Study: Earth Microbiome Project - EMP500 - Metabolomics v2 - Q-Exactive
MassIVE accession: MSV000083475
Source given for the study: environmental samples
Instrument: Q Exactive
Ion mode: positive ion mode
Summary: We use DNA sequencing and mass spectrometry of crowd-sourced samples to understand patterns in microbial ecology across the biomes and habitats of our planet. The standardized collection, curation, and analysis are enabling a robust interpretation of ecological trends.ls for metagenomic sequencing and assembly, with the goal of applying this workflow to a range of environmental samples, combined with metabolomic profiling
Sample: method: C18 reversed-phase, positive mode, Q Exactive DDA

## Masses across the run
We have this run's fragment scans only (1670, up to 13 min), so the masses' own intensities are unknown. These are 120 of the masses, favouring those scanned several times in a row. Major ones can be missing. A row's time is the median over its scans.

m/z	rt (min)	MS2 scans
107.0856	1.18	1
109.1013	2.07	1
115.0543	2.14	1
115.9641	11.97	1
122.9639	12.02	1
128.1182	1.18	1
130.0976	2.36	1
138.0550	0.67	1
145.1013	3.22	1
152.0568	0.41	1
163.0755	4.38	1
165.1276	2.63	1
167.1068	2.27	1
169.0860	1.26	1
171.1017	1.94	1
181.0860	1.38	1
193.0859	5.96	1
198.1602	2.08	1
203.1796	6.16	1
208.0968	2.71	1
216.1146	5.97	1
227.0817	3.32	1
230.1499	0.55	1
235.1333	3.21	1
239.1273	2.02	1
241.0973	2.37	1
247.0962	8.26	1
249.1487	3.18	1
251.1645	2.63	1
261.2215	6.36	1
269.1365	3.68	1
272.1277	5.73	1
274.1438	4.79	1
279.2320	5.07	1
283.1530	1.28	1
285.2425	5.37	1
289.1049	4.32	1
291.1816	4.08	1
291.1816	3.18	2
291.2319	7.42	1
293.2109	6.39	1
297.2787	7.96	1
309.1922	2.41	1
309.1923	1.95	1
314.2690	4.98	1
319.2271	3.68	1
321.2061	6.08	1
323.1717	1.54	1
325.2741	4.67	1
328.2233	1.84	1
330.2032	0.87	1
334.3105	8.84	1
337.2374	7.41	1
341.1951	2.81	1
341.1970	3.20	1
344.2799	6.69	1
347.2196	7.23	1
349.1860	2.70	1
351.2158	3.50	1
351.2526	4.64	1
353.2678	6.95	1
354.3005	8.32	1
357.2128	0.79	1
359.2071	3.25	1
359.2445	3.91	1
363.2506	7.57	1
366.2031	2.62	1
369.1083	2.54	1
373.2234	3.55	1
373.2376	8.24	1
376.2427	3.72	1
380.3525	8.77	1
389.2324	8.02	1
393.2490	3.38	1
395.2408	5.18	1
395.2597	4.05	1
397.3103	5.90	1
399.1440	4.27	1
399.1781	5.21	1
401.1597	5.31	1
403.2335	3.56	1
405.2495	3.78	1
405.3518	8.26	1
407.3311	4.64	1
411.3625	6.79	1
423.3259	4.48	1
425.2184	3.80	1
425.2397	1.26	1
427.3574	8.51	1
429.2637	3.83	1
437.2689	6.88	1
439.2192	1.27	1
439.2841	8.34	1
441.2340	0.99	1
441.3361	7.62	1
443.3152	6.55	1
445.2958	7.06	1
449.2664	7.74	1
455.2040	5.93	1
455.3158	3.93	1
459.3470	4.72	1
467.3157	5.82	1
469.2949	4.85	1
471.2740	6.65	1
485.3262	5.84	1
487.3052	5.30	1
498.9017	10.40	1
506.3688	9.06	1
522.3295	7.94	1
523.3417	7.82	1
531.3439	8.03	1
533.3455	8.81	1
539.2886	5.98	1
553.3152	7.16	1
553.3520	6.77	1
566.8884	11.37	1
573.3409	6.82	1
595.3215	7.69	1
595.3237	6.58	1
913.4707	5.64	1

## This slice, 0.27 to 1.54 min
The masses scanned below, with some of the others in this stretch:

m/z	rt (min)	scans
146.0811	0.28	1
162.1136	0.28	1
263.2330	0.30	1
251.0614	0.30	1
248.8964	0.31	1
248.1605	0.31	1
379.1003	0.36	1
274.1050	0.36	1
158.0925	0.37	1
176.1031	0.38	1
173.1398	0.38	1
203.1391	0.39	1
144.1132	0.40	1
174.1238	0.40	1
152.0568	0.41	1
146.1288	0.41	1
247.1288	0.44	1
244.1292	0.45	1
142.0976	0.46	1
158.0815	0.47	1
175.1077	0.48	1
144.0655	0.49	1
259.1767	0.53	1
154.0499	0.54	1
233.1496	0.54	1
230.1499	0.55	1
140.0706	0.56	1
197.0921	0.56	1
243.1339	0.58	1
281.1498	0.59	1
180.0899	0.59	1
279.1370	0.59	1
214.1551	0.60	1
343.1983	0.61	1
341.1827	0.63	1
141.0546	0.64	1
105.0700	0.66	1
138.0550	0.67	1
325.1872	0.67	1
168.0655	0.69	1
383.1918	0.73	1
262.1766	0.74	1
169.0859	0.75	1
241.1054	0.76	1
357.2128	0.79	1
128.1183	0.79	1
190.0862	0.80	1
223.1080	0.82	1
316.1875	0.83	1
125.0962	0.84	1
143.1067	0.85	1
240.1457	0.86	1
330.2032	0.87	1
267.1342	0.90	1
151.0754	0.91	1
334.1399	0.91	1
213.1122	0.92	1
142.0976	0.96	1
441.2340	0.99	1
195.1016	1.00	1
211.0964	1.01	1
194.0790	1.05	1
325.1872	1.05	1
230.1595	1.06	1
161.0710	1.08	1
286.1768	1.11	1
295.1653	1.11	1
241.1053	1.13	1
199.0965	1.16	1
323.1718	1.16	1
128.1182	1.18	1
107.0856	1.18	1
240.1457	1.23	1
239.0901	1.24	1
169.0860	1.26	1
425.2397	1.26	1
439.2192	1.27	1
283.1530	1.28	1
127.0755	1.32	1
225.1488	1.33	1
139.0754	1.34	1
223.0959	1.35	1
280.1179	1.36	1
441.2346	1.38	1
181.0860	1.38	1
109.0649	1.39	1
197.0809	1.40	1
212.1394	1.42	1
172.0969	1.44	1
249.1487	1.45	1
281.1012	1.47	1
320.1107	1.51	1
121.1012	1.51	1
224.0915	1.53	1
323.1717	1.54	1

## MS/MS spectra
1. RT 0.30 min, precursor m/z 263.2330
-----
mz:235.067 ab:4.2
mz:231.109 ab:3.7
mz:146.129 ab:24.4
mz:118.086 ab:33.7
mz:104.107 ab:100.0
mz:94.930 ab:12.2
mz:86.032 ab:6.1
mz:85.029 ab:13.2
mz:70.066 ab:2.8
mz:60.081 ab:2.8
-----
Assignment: Ion formula probably C13H31N2O3+. Estimated probability 0.53.
Peak formulas, by exact mass:
118.086 C5H12NO2+
104.107 C5H14NO+
85.029 C4H5O2+

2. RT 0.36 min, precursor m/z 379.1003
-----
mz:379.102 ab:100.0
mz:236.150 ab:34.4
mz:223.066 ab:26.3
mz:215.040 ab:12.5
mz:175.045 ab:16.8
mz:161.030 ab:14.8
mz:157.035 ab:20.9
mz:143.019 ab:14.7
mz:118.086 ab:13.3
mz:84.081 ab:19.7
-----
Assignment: Low-mass fragments fit 118.086 C5H12NO2+, 84.081 C5H10N+. Often a marker: 84.081 (lysine or pipecolate immonium); isomers are possible. Formula: undetermined. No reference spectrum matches.

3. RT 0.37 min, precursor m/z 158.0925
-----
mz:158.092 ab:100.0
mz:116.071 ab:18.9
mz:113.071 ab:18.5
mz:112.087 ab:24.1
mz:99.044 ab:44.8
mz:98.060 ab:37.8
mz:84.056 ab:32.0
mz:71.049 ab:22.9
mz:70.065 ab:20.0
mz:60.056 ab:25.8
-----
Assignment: Ion formula C6H12N3O2+; adduct and structure open. Estimated probability 0.99.
Peak formulas, by exact mass:
158.092 precursor
116.071 C5H10NO2+ (CH2N2 lost)
113.071 C5H9N2O+ (CH3NO lost)
112.087 C5H10N3+ (CH2O2 lost)
99.044 C5H7O2+ (CH5N3 lost)
98.060 C5H8NO+ (CH4N2O lost)
84.056 C3H6N3+ (C3H6O2 lost)
71.049 C4H7O+ (C2H5N3O lost)
70.065 C4H8N+ (C2H4N2O2 lost)

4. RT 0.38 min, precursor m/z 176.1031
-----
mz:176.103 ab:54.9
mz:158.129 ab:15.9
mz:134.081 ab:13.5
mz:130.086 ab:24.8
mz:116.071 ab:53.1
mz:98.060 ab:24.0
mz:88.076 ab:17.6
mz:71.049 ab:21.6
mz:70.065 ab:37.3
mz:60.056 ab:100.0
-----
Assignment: Likely formula C6H13N3O3 ([M+H]+, ion C6H14N3O3+). Estimated probability 0.95.
Peak formulas, by exact mass:
176.103 precursor
134.081 C5H12NO3+ (CH2N2 lost)
116.071 C5H10NO2+ (CH4N2O lost)
98.060 C5H8NO+ (CH6N2O2 lost)
88.076 C4H10NO+ (C2H4N2O2 lost)
71.049 C4H7O+
70.065 C4H8N+

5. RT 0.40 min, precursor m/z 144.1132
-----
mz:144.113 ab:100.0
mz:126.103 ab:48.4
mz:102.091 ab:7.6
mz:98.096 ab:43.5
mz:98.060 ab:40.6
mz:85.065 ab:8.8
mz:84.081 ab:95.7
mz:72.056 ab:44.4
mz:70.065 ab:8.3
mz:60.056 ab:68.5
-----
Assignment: Ion formula C6H14N3O+; adduct and structure open. Estimated probability 0.99.
Peak formulas, by exact mass:
144.113 precursor
126.103 C6H12N3+ (H2O lost)
102.091 C5H12NO+ (CH2N2 lost)
98.060 C5H8NO+ (CH6N2 lost)
85.065 C5H9O+ (CH5N3 lost)
84.081 C5H10N+ (CH4N2O lost)
70.065 C4H8N+ (C2H6N2O lost)

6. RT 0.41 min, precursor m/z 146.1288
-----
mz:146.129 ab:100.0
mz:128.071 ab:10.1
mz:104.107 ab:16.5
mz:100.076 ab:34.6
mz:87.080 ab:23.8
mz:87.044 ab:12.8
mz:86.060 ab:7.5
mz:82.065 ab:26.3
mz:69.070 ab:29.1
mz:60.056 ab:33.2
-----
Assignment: Likely formula C6H15N3O ([M+H]+, ion C6H16N3O+). Estimated probability 0.99.
Peak formulas, by exact mass:
146.129 precursor
104.107 C5H14NO+ (CH2N2 lost)
100.076 C5H10NO+ (CH6N2 lost)
87.080 C5H11O+ (CH5N3 lost)
86.060 C4H8NO+ (C2H8N2 lost)
82.065 C5H8N+
69.070 C5H9+ (CH7N3O lost)

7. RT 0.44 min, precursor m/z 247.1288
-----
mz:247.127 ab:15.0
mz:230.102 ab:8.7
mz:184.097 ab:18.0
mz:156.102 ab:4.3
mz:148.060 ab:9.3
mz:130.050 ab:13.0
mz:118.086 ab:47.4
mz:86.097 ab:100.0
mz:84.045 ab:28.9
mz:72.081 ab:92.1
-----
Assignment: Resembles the [M+H]+ spectrum of gamma-Glutamylleucine (CC(C)CC(N=C(O)CCC(N)C(=O)O)C(=O)O, m/z 261.1445); the precursor differs by -CH2. Likely C10H18N2O5, observed as [M+H]+. The scaffold is a hypothesis.
Peak formulas, by exact mass:
247.127 precursor
230.102 C10H16NO5+ (NH3 lost)
184.097 C9H14NO3+ (CH5NO2 lost)
156.102 C8H14NO2+ (C2H5NO3 lost)
130.050 C5H8NO3+
118.086 C5H12NO2+
86.097 C5H12N+
84.045 C4H6NO+
72.081 C4H10N+

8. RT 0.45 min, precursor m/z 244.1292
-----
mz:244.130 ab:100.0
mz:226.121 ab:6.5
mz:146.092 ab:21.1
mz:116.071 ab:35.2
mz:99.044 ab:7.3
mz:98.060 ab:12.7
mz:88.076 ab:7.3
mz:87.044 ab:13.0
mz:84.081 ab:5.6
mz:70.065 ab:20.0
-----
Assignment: Ion formula C10H18N3O4+; adduct and structure open. Estimated probability 0.96.
Peak formulas, by exact mass:
244.130 precursor
146.092 C5H12N3O2+ (C5H6O2 lost)
116.071 C5H10NO2+
99.044 C5H7O2+
98.060 C5H8NO+
88.076 C4H10NO+
87.044 C4H7O2+
84.081 C5H10N+
70.065 C4H8N+

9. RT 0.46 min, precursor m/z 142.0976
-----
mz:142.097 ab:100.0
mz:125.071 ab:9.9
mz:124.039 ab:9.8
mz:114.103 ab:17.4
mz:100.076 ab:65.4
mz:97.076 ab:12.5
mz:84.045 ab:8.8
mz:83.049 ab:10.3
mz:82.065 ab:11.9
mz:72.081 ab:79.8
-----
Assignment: Ion formula C6H12N3O+; adduct and structure open. Estimated probability 0.99.
Peak formulas, by exact mass:
142.097 precursor
125.071 C6H9N2O+ (NH3 lost)
114.103 C5H12N3+ (CO lost)
100.076 C5H10NO+ (CH2N2 lost)
97.076 C5H9N2+ (CH3NO lost)
84.045 C4H6NO+ (C2H6N2 lost)
83.049 C5H7O+ (CH5N3 lost)
82.065 C5H8N+ (CH4N2O lost)
72.081 C4H10N+ (C2H2N2O lost)

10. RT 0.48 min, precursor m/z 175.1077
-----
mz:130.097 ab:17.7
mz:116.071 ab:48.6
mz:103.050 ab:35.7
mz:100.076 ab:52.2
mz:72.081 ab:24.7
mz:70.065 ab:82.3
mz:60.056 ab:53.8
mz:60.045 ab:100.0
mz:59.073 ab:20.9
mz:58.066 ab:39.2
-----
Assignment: Likely formula C7H14N2O3 ([M+H]+, ion C7H15N2O3+). Estimated probability 0.83.
Peak formulas, by exact mass:
116.071 C5H10NO2+ (C2H5NO lost)
103.050 C3H7N2O2+ (C4H8O lost)
100.076 C5H10NO+ (C2H5NO2 lost)
72.081 C4H10N+
70.065 C4H8N+
60.045 C2H6NO+
58.066 C3H8N+

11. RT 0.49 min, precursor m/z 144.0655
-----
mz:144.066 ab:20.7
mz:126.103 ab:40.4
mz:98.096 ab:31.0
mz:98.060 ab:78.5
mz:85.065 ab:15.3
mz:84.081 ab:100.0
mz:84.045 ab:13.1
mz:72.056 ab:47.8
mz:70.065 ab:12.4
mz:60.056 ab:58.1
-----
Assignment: Ion formula C6H10NO3+; adduct and structure open. Estimated probability 0.99.
Peak formulas, by exact mass:
144.066 precursor
98.060 C5H8NO+ (CH2O2 lost)
85.065 C5H9O+ (CHNO2 lost)
84.045 C4H6NO+ (C2H4O2 lost)
70.065 C4H8N+ (C2H2O3 lost)

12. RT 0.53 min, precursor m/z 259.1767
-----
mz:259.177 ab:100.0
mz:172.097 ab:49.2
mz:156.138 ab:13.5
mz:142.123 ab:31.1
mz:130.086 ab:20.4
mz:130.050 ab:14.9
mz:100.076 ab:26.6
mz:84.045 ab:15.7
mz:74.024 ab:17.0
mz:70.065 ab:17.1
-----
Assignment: Ion formula probably C11H23N4O3+. Estimated probability 0.55.
Peak formulas, by exact mass:
259.177 precursor
172.097 C8H14NO3+ (C3H9N3 lost)
156.138 C9H18NO+
142.123 C8H16NO+
130.086 C6H12NO2+
130.050 C5H8NO3+
100.076 C5H10NO+
84.045 C4H6NO+
74.024 C2H4NO2+
70.065 C4H8N+

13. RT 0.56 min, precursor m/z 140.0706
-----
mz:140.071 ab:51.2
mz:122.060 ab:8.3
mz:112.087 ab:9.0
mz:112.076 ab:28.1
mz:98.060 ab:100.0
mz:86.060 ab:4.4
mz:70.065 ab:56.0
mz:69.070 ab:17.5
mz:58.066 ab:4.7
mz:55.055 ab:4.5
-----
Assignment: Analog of N-acetylproline (CC(=O)N1CCCC1C(=O)O); mass difference -18.0106, -H2O. Ion formula C7H10NO2+. Treat the relationship as a lead only.
Peak formulas, by exact mass:
140.071 precursor
122.060 C7H8NO+ (H2O lost)
112.076 C6H10NO+ (CO lost)
98.060 C5H8NO+ (C2H2O lost)
70.065 C4H8N+ (C3H2O2 lost)
58.066 C3H8N+ (C4H2O2 lost)

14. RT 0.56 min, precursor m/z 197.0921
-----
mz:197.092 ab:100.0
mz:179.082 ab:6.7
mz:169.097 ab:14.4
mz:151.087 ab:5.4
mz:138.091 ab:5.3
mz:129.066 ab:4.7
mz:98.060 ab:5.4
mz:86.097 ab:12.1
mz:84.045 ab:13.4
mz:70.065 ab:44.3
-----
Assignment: Ion formula C9H13N2O3+; adduct and structure open. Estimated probability 0.99.
Peak formulas, by exact mass:
197.092 precursor
179.082 C9H11N2O2+ (H2O lost)
169.097 C8H13N2O2+ (CO lost)
151.087 C8H11N2O+ (CH2O2 lost)
138.091 C8H12NO+ (CHNO2 lost)
129.066 C5H9N2O2+ (C4H4O lost)
98.060 C5H8NO+ (C4H5NO2 lost)
84.045 C4H6NO+
70.065 C4H8N+
Chance of each structure for C9H14N2O4 [M+H-H2O]+:
24% 4-oxo-4-[(2-oxopiperidin-3-yl)amino]butanoic acid, O=C(O)CCC(=O)NC1CCCNC1=O
76% something else

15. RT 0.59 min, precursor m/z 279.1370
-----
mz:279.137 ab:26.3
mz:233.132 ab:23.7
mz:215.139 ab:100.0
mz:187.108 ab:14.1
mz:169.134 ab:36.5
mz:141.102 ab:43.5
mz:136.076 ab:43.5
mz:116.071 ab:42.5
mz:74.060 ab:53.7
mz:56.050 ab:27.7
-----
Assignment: Likely formula C11H22N2O4S ([M+H]+, ion C11H23N2O4S+). Estimated probability 0.97.
Peak formulas, by exact mass:
279.137 precursor
233.132 C10H21N2O2S+ (CH2O2 lost)
215.139 C10H19N2O3+ (CH4OS lost)
187.108 C8H15N2O3+ (C3H8OS lost)
169.134 C9H17N2O+
141.102 C7H13N2O+
136.076 C8H10NO+
116.071 C5H10NO2+
74.060 C3H8NO+
56.050 C3H6N+
Chance of each structure for C11H22N2O4S [M+H]+:
9% CC(C)CC(NC(=O)C(N)CCS(C)=O)C(=O)O (in silico)
7% CCC(C)C(NC(=O)C(N)CCS(C)=O)C(=O)O (in silico)
84% something else

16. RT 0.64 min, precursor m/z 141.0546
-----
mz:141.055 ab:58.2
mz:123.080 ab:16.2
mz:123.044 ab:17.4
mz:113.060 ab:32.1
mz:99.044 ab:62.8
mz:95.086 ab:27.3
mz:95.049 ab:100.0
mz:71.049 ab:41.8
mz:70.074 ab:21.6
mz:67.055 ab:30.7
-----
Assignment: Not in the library, but it fragments like 2-(hydroxymethyl)benzoic acid (O=C(O)c1ccccc1CO) offset by -12.0000 = -C. Ion C7H9O3+, neutral C7H8O3. The formula is firmer than the structure.
Peak formulas, by exact mass:
141.055 precursor
123.044 C7H7O2+ (H2O lost)
113.060 C6H9O2+ (CO lost)
99.044 C5H7O2+ (C2H2O lost)
95.049 C6H7O+ (CH2O2 lost)
71.049 C4H7O+ (C3H2O2 lost)
67.055 C5H7+ (C2H2O3 lost)

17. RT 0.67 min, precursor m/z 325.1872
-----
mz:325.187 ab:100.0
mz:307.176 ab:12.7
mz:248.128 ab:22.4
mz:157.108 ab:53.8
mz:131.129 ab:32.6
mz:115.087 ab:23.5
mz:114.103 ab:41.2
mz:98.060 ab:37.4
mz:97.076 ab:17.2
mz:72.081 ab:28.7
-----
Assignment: Ion formula C15H25N4O4+; adduct and structure open. Estimated probability 0.99.
Peak formulas, by exact mass:
325.187 precursor
307.176 C15H23N4O3+ (H2O lost)
248.128 C14H18NO3+ (CH7N3O lost)
157.108 C6H13N4O+
131.129 C5H15N4+
115.087 C5H11N2O+
114.103 C5H12N3+
98.060 C5H8NO+
97.076 C5H9N2+
72.081 C4H10N+

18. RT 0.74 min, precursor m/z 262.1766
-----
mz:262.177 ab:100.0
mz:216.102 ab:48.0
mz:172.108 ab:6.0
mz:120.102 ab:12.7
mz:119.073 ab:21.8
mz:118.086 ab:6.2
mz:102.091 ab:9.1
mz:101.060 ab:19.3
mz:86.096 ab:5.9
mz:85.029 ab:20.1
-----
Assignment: Ion formula probably C11H24N3O4+. The call may need more than this one scan. Estimated probability 0.58.
Peak formulas, by exact mass:
262.177 precursor
172.108 C7H14N3O2+ (C4H10O2 lost)
120.102 C5H14NO2+
119.073 C8H9N+•
118.086 C5H12NO2+
102.091 C5H12NO+
101.060 C5H9O2+
86.096 C5H12N+
85.029 C4H5O2+

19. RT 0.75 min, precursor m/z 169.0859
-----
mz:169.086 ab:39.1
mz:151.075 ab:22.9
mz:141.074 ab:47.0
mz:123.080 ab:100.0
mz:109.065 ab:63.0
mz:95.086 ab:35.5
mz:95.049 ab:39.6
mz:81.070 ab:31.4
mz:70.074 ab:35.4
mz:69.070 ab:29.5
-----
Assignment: Neutral losses: H2O to 151.075, CH2O2 to 123.080, C2H4O2 to 109.065, C2H2O3 to 95.086. Low-mass fragments fit 123.080 C8H11O+, 109.065 C7H9O+, 95.086 C7H11+, 95.049 C6H7O+, 81.070 C6H9+, 69.070 C5H9+. Formula: undetermined. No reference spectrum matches.

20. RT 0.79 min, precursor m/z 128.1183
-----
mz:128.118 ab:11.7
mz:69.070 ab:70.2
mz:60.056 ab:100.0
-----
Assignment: Likely formula C6H13N3 ([M+H]+, ion C6H14N3+). Estimated probability 0.90.
Peak formulas, by exact mass:
128.118 precursor
69.070 C5H9+ (CH5N3 lost)
Chance of each structure for C6H13N3 [M+H]+:
14% Galegine, CC(C)=CCNC(=N)N
86% something else

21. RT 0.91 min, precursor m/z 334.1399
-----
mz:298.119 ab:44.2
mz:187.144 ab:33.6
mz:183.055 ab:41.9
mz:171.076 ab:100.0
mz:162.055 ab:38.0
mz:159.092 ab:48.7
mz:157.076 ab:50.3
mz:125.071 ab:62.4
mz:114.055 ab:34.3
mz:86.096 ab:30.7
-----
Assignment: Likely formula C16H19N3O5 ([M+H]+, ion C16H20N3O5+). Estimated probability 0.95. Class: Carboxylic acids and derivatives.
Peak formulas, by exact mass:
298.119 C16H16N3O3+ (2 H2O lost)
183.055 C11H7N2O+
171.076 C7H11N2O3+
162.055 C9H8NO2+
159.092 C10H11N2+
157.076 C10H9N2+
125.071 C6H9N2O+
114.055 C5H8NO2+
86.096 C5H12N+
Chance of each structure for C16H19N3O5 [M+H]+:
18% NC(CC1(O)C(=O)Nc2ccccc21)C(=O)N1CCCC1C(=O)O (in silico)
82% something else

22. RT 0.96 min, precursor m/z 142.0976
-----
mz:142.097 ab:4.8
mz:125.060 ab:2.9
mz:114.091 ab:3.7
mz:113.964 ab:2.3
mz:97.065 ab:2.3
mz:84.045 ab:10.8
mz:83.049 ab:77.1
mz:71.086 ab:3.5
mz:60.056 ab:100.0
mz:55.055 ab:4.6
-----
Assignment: Ion formula C6H12N3O+; adduct and structure open. Estimated probability 0.99.
Peak formulas, by exact mass:
142.097 precursor
84.045 C4H6NO+ (C2H6N2 lost)
83.049 C5H7O+ (CH5N3 lost)
55.055 C4H7+ (C2H5N3O lost)

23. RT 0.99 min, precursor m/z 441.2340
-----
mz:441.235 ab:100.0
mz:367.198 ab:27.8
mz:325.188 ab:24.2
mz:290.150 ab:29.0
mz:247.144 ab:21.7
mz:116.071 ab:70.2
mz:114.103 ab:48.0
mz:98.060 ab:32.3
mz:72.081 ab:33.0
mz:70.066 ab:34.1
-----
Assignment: Ion formula probably C20H33N4O7+. Another ion of the same compound would help confirm this. Estimated probability 0.50.
Peak formulas, by exact mass:
441.235 precursor
367.198 C17H27N4O5+ (C3H6O2 lost)
290.150 C15H20N3O3+
247.144 C14H19N2O2+
116.071 C5H10NO2+
114.103 C5H12N3+
98.060 C5H8NO+
72.081 C4H10N+
70.066 C4H8N+

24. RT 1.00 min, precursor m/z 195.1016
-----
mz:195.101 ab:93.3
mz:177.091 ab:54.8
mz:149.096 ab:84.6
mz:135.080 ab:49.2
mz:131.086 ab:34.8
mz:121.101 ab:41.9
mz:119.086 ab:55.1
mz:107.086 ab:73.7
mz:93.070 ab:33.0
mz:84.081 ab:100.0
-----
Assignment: Neutral losses: H2O to 177.091, CH2O2 to 149.096, C2H4O2 to 135.080, CH2O2 + H2O to 131.086. Low-mass fragments fit 149.096 C10H13O+, 135.080 C9H11O+, 131.086 C10H11+, 119.086 C9H11+, 107.086 C8H11+, 93.070 C7H9+, 84.081 C5H10N+. Often a marker: 84.081 (lysine or pipecolate immonium); isomers are possible. Formula: undetermined. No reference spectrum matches.

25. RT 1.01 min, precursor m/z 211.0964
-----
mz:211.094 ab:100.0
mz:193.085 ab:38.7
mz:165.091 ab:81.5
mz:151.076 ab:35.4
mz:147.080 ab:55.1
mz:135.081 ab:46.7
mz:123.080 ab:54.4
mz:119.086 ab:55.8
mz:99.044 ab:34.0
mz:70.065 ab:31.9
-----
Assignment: Neutral losses: H2O to 193.085, CH2O2 to 165.091, C2H4O2 to 151.076, CH2O2 + H2O to 147.080. Low-mass fragments fit 151.076 C9H11O2+, 135.081 C9H11O+, 123.080 C8H11O+, 119.086 C9H11+, 99.044 C5H7O2+, 70.065 C4H8N+. Often a marker: 70.065 (proline immonium); isomers are possible. Formula: undetermined. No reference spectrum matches.

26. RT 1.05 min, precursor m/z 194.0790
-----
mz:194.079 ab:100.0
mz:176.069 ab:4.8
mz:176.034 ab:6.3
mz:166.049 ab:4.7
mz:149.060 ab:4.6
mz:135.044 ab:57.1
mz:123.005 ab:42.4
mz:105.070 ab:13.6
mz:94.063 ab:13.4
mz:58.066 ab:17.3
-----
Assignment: Low-mass fragments fit 58.066 C3H8N+. Formula candidates: C8H13NNaO3+, score 0.17. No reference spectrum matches.

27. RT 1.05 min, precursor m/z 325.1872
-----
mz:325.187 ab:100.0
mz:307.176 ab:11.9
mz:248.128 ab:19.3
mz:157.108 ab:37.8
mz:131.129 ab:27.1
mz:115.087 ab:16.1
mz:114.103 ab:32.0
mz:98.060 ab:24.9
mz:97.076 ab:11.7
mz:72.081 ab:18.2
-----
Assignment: Ion formula C15H25N4O4+; adduct and structure open. Estimated probability 0.99. Class: Phenol ethers.
Peak formulas, by exact mass:
325.187 precursor
307.176 C15H23N4O3+ (H2O lost)
248.128 C14H18NO3+ (CH7N3O lost)
157.108 C6H13N4O+
131.129 C5H15N4+
115.087 C5H11N2O+
114.103 C5H12N3+
98.060 C5H8NO+
97.076 C5H9N2+
72.081 C4H10N+

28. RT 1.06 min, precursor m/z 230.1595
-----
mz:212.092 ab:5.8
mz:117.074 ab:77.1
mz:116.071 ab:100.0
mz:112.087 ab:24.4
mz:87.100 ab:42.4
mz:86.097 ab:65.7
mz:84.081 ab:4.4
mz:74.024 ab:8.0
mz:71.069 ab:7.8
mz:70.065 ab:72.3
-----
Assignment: Low-mass fragments fit 112.087 C5H10N3+, 70.065 C4H8N+. Often a marker: 70.065 (proline immonium); isomers are possible. Formula: undetermined. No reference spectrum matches.

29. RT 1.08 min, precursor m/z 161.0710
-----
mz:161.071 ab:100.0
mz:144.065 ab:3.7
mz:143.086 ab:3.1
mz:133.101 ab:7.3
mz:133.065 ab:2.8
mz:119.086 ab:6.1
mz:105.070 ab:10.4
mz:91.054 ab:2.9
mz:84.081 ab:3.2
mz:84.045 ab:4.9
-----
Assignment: Likely formula C9H8N2O ([M+H]+, ion C9H9N2O+).

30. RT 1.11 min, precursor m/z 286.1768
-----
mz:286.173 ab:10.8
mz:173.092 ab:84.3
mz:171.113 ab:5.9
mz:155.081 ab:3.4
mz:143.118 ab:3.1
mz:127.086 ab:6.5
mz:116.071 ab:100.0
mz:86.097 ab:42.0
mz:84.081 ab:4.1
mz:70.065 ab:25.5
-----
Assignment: Low-mass fragments fit 173.092 C7H13N2O3+, 171.113 C8H15N2O2+, 127.086 C6H11N2O+, 116.071 C5H10NO2+, 86.097 C5H12N+, 70.065 C4H8N+. Often a marker: 86.097 (leucine or isoleucine immonium), 70.065 (proline immonium); isomers are possible. Formula candidates: C13H24N3O4+, score 0.08. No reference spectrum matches. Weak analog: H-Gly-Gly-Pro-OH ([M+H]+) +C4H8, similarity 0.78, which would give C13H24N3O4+.

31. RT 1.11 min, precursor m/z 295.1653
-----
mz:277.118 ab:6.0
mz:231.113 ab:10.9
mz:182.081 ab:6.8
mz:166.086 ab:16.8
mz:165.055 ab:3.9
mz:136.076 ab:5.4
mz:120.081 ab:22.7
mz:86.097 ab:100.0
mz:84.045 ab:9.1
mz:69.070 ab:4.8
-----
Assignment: Tentatively H-Leu-Tyr-OH, CC(C)CC(N)C(=O)NC(Cc1ccc(O)cc1)C(=O)O or a related isomer (C15H22N2O4, [M+H]+). Estimated probability 0.56.
Peak formulas, by exact mass:
231.113 C13H15N2O2+
182.081 C9H12NO3+
166.086 C9H12NO2+
136.076 C8H10NO+
120.081 C8H10N+
86.097 C5H12N+
84.045 C4H6NO+
69.070 C5H9+

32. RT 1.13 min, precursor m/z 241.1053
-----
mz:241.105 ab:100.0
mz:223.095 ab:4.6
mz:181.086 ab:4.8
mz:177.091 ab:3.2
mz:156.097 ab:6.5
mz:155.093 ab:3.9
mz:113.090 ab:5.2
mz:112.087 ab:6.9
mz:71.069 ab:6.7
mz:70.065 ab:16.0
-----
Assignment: Neutral losses: H2O to 223.095. Low-mass fragments fit 155.093 C6H11N4O+, 112.087 C5H10N3+, 70.065 C4H8N+. Often a marker: 70.065 (proline immonium); isomers are possible. Formula: undetermined. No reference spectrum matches.

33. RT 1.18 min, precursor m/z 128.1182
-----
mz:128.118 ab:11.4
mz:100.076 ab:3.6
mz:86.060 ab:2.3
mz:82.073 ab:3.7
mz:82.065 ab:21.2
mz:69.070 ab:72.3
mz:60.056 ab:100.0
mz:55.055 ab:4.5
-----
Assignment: Likely formula C6H13N3 ([M+H]+, ion C6H14N3+). Estimated probability 0.90.
Peak formulas, by exact mass:
128.118 precursor
82.065 C5H8N+ (CH6N2 lost)
69.070 C5H9+ (CH5N3 lost)
55.055 C4H7+ (C2H7N3 lost)
Chance of each structure for C6H13N3 [M+H]+:
14% Galegine, CC(C)=CCNC(=N)N
86% something else

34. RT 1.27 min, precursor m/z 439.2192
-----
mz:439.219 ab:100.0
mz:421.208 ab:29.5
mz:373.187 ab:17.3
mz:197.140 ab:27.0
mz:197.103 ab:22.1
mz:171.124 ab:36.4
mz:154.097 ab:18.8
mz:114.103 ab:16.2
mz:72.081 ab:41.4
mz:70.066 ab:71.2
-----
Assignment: Ion formula probably C20H31N4O7+. Estimated probability 0.54.
Peak formulas, by exact mass:
439.219 precursor
421.208 C20H29N4O6+ (H2O lost)
373.187 C19H25N4O4+
197.140 C9H17N4O+
171.124 C7H15N4O+
154.097 C7H12N3O+
114.103 C5H12N3+
72.081 C4H10N+
70.066 C4H8N+

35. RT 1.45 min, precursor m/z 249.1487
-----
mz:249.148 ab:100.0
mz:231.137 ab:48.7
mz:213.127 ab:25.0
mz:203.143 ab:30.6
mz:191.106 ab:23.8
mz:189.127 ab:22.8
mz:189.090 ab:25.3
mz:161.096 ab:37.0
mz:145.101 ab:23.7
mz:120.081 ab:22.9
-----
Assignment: Neutral losses: H2O to 231.137, 2 H2O to 213.127, CH2O2 to 203.143, C2H4O2 to 189.127. Low-mass fragments fit 145.101 C11H13+. Formula: undetermined. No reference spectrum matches.

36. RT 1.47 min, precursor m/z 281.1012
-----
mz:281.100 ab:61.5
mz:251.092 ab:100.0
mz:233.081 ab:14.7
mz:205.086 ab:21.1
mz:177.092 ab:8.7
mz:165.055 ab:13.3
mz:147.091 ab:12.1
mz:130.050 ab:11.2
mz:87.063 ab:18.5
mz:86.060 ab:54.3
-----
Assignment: Neutral losses: CH2O to 251.092. Low-mass fragments fit 147.091 C9H11N2+, 130.050 C5H8NO3+, 86.060 C4H8NO+. Formula: undetermined. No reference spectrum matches.

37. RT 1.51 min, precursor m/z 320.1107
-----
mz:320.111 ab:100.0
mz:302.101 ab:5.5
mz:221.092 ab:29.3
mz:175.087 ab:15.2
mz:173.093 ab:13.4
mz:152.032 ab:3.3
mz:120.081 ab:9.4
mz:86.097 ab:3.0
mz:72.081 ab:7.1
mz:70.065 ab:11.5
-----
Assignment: Ion formula probably C14H19NNaO6+. Another ion of the same compound would help confirm this.

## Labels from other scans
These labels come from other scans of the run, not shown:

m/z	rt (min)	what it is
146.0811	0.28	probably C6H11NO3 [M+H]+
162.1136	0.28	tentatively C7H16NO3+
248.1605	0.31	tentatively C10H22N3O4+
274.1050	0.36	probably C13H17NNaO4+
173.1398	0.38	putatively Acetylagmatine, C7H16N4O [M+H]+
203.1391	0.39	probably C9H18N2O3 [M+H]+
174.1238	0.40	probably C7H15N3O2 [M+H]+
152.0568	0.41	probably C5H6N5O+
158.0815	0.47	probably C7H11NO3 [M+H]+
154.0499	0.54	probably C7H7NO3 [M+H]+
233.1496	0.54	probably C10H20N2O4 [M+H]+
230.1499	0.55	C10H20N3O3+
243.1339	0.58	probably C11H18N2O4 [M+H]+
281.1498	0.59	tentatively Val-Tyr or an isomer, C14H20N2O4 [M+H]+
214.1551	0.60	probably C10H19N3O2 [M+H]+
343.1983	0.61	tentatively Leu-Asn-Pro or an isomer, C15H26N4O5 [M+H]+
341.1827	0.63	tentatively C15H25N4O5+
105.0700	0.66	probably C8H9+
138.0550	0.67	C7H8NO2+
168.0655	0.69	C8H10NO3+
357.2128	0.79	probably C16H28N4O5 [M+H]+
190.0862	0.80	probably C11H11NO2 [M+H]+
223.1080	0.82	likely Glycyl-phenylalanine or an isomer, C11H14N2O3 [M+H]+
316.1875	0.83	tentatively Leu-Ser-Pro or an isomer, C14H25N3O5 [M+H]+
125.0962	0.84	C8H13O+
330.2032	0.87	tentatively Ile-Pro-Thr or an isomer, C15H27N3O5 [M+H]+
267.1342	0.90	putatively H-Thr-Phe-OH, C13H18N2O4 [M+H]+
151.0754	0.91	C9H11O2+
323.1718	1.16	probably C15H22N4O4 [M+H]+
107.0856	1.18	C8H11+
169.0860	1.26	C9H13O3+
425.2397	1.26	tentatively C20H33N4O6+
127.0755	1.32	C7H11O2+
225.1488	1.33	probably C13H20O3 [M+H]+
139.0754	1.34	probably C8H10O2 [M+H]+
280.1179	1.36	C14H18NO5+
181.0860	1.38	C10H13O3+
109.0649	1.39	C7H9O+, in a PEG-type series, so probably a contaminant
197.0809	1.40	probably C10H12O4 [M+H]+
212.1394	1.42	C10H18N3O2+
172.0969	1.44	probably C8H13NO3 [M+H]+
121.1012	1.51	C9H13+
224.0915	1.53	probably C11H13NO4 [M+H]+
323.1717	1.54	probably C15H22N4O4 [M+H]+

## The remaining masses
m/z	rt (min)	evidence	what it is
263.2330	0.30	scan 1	tentatively C13H31N2O3+
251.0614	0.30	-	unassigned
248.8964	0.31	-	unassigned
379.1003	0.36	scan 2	unassigned
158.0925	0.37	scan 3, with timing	probably [M+H-H2O]+ of the molecule that gives 176.1031 (C6H13N3O3)
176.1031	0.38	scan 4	probably C6H13N3O3 [M+H]+
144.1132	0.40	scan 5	C6H14N3O+
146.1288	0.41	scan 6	probably C6H15N3O [M+H]+
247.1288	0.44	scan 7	probably C10H18N2O5 [M+H]+
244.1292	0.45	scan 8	C10H18N3O4+
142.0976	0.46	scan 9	C6H12N3O+
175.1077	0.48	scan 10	probably C7H14N2O3 [M+H]+
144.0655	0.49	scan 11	C6H10NO3+
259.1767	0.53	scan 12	tentatively C11H23N4O3+
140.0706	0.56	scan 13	C7H10NO2+
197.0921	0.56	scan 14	C9H13N2O3+
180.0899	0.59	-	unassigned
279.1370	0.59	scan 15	probably C11H22N2O4S [M+H]+
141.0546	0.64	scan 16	C7H9O3+
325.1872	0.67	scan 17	C15H25N4O4+
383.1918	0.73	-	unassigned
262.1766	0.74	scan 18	tentatively C11H24N3O4+
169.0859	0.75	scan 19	unassigned
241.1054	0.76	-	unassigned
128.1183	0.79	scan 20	probably C6H13N3 [M+H]+
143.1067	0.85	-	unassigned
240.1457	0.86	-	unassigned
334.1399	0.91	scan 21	probably C16H19N3O5 [M+H]+
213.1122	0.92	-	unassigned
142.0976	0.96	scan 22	C6H12N3O+
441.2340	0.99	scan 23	tentatively C20H33N4O7+
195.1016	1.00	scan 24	unassigned
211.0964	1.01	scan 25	unassigned
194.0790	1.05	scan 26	unassigned
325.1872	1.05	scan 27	C15H25N4O4+
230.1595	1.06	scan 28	unassigned
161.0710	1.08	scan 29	probably C9H8N2O [M+H]+
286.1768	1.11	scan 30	unassigned
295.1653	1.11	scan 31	tentatively H-Leu-Tyr-OH or an isomer, C15H22N2O4 [M+H]+
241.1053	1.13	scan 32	unassigned
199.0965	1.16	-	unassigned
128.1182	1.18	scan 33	probably C6H13N3 [M+H]+
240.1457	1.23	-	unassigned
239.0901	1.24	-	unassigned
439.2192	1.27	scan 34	tentatively C20H31N4O7+
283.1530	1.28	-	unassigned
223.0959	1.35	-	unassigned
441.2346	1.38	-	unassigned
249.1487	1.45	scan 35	unassigned
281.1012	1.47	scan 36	unassigned
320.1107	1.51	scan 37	tentatively C14H19NNaO6+

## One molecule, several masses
- At 0.38 min, 2 masses probably come from one molecule, C6H13N3O3: 176.1031 [M+H]+ and 158.0925 [M+H-H2O]+.